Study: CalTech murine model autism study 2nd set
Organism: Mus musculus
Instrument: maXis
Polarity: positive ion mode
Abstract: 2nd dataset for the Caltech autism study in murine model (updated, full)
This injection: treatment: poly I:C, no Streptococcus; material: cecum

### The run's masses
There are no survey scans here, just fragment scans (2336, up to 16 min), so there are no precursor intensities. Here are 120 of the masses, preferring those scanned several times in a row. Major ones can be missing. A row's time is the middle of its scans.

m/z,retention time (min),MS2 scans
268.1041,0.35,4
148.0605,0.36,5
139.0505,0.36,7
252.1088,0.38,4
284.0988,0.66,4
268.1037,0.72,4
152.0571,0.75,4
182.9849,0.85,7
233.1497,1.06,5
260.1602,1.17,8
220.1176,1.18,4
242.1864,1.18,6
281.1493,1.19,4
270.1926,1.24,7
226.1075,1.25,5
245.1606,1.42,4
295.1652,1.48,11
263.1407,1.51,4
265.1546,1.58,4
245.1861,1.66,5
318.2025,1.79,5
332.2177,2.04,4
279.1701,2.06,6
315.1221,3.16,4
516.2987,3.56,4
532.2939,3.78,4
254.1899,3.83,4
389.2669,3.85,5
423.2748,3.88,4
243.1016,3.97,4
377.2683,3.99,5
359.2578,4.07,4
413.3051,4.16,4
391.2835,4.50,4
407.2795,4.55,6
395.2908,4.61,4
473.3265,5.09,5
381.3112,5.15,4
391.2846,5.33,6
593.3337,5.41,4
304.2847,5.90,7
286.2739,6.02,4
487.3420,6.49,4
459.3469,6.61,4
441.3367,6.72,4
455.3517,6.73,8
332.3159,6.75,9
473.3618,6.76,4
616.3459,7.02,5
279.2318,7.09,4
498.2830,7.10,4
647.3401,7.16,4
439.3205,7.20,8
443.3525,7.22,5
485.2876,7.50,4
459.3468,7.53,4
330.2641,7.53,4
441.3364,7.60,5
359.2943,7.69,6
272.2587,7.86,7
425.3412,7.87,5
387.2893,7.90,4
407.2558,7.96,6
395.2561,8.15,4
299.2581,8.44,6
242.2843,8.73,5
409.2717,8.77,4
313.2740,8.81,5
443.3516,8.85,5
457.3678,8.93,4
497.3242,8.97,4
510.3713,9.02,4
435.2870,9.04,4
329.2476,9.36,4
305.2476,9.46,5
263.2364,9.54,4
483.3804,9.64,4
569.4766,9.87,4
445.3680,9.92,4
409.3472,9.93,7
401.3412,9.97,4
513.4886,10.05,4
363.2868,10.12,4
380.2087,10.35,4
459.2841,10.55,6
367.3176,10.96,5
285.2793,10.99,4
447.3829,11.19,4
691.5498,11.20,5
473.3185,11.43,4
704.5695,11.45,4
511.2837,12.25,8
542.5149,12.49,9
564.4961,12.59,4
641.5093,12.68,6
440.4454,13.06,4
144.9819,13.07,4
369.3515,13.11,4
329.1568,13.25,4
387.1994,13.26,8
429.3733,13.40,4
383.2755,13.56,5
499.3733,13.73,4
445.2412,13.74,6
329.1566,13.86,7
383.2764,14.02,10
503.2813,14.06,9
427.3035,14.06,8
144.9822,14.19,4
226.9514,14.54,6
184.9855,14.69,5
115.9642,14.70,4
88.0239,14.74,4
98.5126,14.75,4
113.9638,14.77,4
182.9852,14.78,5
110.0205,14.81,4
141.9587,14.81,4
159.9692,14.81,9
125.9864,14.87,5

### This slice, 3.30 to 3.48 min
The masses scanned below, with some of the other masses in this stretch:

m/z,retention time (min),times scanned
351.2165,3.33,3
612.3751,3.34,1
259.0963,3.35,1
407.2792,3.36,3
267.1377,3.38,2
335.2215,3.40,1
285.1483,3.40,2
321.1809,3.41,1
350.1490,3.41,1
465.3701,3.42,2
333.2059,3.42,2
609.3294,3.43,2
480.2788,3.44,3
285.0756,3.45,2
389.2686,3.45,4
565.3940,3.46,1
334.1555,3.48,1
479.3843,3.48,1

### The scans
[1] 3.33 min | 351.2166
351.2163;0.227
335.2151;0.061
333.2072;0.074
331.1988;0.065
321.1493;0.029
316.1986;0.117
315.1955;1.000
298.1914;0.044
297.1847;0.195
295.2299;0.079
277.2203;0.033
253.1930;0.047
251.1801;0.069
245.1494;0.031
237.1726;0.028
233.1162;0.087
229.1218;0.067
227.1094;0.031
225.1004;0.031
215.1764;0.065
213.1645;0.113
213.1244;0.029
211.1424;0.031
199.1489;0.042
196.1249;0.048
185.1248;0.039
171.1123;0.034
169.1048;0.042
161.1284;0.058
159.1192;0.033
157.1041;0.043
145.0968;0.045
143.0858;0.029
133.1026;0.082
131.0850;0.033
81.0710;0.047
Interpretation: Ion C20H31O5+, likely [M+H]+ of C20H30O5; structure open. A better scan would help confirm this.
Peak formulas, by exact mass: 199.1489 C15H19+; 213.1645 C16H21+; 251.1801 C19H23+; 297.1847 C20H25O2+ loss of 3 H2O; 315.1955 C20H27O3+ loss of 2 H2O; 333.2072 C20H29O4+ loss of H2O; 351.2163 C20H31O5+ (precursor)

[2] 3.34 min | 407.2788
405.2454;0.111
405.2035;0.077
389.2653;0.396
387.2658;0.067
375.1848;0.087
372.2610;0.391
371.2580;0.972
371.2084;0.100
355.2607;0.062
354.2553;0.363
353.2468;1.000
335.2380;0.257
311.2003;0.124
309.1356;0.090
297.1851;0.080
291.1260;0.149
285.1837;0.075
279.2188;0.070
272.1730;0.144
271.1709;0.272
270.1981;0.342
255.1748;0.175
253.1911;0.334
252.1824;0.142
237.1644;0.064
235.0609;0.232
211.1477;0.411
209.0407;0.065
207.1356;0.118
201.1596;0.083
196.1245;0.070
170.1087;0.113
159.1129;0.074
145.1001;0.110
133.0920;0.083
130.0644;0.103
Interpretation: The ion is C24H39O5+.
Peak formulas, by exact mass: 170.1087 C13H14+•; 211.1477 C16H19+; 270.1981 C19H26O+•; 311.2003 C21H27O2+; 335.2380 C24H31O+; 353.2468 C24H33O2+ loss of 3 H2O; 354.2553 C24H34O2+•; 371.2580 C24H35O3+ loss of 2 H2O

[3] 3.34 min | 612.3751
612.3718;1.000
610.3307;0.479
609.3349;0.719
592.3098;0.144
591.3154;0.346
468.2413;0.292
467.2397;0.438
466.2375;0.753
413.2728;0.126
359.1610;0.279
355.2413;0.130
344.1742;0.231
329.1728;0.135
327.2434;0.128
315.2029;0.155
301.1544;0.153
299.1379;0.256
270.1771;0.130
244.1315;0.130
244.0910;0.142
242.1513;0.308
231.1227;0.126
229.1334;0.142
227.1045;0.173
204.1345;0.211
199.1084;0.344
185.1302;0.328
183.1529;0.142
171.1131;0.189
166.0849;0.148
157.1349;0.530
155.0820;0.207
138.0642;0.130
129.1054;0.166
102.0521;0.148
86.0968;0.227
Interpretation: By mass alone: 171.1131 C8H15N2O2+, 155.0820 C7H11N2O2+, 86.0968 C5H12N+. Commonly read as 86.0968 (leucine or isoleucine immonium), though other structures fit.

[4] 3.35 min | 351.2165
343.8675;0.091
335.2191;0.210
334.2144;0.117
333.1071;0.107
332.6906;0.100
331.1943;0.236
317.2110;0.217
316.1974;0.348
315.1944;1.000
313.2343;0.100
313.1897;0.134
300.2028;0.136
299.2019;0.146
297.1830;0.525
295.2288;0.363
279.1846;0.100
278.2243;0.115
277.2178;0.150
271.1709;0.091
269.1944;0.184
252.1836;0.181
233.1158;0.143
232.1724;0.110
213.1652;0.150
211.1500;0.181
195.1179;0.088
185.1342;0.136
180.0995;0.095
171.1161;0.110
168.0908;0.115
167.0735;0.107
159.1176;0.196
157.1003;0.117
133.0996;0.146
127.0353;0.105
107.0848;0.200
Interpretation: Ion C20H31O5+, likely [M+H]+ of C20H30O5; structure open.

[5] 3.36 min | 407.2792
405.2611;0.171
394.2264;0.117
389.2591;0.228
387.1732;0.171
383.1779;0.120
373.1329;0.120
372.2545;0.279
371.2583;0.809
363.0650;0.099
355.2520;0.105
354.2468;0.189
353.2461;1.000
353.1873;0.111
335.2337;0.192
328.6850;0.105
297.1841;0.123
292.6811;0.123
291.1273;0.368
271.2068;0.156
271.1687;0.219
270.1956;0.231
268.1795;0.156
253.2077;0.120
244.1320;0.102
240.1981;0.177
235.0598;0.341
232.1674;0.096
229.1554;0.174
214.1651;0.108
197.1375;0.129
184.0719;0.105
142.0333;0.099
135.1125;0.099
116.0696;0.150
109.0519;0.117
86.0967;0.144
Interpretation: Precursor loses 2 H2O to 371.2583. By mass alone: 135.1125 C5H15N2O2+, 86.0967 C5H12N+.

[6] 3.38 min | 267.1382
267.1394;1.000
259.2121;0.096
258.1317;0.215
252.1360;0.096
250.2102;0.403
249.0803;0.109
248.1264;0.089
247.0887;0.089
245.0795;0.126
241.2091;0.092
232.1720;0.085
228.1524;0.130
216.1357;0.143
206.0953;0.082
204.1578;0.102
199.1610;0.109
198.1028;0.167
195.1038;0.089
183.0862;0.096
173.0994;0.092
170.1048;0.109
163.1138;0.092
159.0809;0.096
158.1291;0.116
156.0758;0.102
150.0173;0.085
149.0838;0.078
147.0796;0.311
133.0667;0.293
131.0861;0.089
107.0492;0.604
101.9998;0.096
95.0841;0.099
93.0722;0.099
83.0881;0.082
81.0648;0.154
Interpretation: The ion is C18H19O2+. A better scan would help confirm this. Much of the strong signal is not assigned to this ion.

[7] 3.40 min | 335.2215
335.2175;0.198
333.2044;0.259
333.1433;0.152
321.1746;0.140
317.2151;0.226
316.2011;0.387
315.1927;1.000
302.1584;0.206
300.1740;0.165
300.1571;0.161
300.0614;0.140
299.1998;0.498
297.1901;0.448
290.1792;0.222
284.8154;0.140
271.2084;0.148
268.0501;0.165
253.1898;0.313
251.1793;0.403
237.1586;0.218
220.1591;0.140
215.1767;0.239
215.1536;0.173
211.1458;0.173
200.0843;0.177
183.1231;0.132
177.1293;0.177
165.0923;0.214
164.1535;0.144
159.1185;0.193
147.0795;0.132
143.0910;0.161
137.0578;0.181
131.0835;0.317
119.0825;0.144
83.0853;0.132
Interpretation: The ion is C20H31O4+. Much of the strong signal is not assigned to this ion.

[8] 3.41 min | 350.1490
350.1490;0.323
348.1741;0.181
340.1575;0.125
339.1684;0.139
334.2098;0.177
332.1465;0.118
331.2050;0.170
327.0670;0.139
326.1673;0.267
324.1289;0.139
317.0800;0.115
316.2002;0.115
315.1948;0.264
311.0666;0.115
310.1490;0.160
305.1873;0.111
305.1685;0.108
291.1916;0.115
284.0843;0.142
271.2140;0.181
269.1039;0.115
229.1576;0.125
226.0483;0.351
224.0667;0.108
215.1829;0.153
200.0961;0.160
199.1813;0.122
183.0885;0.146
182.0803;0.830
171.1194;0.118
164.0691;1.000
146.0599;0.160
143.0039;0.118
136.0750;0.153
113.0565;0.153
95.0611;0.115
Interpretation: By mass alone: 95.0611 C5H7N2+. Ranked ion formulas (unconfirmed): C15H21ClN7O+ 0.09.

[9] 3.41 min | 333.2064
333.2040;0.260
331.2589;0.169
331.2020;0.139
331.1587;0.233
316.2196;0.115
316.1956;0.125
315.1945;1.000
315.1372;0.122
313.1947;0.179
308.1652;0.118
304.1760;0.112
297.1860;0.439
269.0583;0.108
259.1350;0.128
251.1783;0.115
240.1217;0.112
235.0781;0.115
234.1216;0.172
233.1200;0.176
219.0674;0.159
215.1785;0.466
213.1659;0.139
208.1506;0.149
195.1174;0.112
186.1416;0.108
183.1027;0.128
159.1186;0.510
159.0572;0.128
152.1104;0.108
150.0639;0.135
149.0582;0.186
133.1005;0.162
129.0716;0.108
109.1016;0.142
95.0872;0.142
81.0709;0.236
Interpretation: The ion is C20H29O4+. Much of the strong signal is not assigned to this ion.

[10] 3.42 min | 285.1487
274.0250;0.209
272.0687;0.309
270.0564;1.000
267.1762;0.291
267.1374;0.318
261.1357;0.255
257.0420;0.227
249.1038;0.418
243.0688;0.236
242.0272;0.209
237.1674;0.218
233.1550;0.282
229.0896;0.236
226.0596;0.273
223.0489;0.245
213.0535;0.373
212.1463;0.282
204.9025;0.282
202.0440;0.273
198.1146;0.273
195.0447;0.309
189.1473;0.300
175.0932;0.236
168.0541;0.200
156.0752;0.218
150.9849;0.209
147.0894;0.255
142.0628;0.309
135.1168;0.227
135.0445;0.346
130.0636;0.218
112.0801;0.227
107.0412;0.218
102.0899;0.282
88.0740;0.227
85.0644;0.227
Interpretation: The ion is C18H21O3+. A better scan would help confirm this.

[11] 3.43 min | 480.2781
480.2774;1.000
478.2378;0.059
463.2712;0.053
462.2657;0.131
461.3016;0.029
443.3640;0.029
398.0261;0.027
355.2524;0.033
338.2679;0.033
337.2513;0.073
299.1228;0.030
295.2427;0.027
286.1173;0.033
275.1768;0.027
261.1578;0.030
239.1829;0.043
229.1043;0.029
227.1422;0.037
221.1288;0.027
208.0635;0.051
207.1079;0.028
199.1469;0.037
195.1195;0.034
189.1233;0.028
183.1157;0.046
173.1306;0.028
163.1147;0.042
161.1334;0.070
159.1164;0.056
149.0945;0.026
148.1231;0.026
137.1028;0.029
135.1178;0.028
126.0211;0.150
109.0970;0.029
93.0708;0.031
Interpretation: The ion is C26H42NO5S+.
Peak formulas, by exact mass: 93.0708 C7H9+; 126.0211 C2H8NO3S+; 135.1178 C10H15+; 159.1164 C12H15+; 161.1334 C12H17+; 163.1147 C8H19OS+; 195.1195 C12H19S+; 207.1079 C12H17NS+•; 208.0635 C7H14NO4S+; 227.1422 C16H19O+; 229.1043 C15H17S+; 239.1829 C15H27S+; 295.2427 C22H31+; 337.2513 C24H33O+; 338.2679 C20H36NO3+; 462.2657 C26H40NO4S+ loss of H2O; 480.2774 C26H42NO5S+ (precursor)

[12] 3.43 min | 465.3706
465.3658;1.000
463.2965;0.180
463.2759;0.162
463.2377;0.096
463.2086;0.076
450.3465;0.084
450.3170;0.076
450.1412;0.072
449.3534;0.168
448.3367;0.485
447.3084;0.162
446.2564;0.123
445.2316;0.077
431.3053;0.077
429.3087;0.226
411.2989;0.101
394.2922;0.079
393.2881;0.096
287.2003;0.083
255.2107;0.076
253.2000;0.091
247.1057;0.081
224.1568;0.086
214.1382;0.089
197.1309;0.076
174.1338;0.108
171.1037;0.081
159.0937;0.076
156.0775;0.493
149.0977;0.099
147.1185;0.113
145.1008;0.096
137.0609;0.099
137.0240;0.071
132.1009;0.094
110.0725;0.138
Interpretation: By mass alone: 145.1008 C11H13+.

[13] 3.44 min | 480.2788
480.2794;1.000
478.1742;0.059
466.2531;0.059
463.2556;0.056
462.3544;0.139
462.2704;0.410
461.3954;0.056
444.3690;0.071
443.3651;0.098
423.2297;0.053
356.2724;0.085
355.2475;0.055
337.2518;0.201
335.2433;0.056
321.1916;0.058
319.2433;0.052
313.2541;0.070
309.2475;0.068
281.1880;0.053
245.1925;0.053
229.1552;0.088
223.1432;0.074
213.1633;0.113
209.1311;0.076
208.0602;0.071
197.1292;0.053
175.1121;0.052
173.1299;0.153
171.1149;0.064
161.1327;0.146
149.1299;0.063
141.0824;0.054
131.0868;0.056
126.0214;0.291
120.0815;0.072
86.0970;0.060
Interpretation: The ion is C26H42NO5S+. A better scan would help confirm this.

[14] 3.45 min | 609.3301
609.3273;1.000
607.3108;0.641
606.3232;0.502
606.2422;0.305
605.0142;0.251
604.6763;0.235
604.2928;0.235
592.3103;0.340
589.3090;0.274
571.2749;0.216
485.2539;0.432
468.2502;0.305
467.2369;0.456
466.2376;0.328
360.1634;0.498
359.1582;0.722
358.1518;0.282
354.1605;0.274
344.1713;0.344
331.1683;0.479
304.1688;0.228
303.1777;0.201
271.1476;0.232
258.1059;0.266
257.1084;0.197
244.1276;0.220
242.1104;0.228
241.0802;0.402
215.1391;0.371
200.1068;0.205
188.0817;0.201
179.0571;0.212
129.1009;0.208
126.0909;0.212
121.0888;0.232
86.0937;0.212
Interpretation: The ion is C33H45N4O7+. A better scan would help confirm this.

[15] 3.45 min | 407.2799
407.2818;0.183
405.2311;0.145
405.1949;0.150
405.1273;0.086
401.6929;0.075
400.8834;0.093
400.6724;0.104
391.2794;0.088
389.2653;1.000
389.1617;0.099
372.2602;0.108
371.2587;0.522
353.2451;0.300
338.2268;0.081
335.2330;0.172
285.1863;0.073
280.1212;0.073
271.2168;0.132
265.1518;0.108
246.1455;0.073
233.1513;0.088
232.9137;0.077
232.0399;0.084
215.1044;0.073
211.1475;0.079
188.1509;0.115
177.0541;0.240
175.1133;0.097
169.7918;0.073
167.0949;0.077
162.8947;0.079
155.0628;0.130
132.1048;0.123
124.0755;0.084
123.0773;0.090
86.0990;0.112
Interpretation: The ion is C24H39O5+. A better scan would help confirm this.

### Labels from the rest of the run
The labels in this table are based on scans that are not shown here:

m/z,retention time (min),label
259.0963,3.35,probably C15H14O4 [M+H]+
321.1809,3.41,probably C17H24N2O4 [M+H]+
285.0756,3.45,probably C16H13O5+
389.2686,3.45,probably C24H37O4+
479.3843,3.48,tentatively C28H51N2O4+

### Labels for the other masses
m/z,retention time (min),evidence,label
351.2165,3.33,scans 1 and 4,probably C20H30O5 [M+H]+
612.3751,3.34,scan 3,unknown
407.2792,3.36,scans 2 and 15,C24H39O5+
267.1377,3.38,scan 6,probably C18H19O2+ (the spectrum may be mixed)
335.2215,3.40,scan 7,probably C20H31O4+ (the spectrum may be mixed)
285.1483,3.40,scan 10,probably C18H21O3+
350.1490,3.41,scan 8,unknown
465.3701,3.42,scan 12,unknown
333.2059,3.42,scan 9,probably C20H29O4+ (the spectrum may be mixed)
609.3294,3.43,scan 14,probably C33H45N4O7+
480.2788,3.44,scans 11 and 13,C26H42NO5S+
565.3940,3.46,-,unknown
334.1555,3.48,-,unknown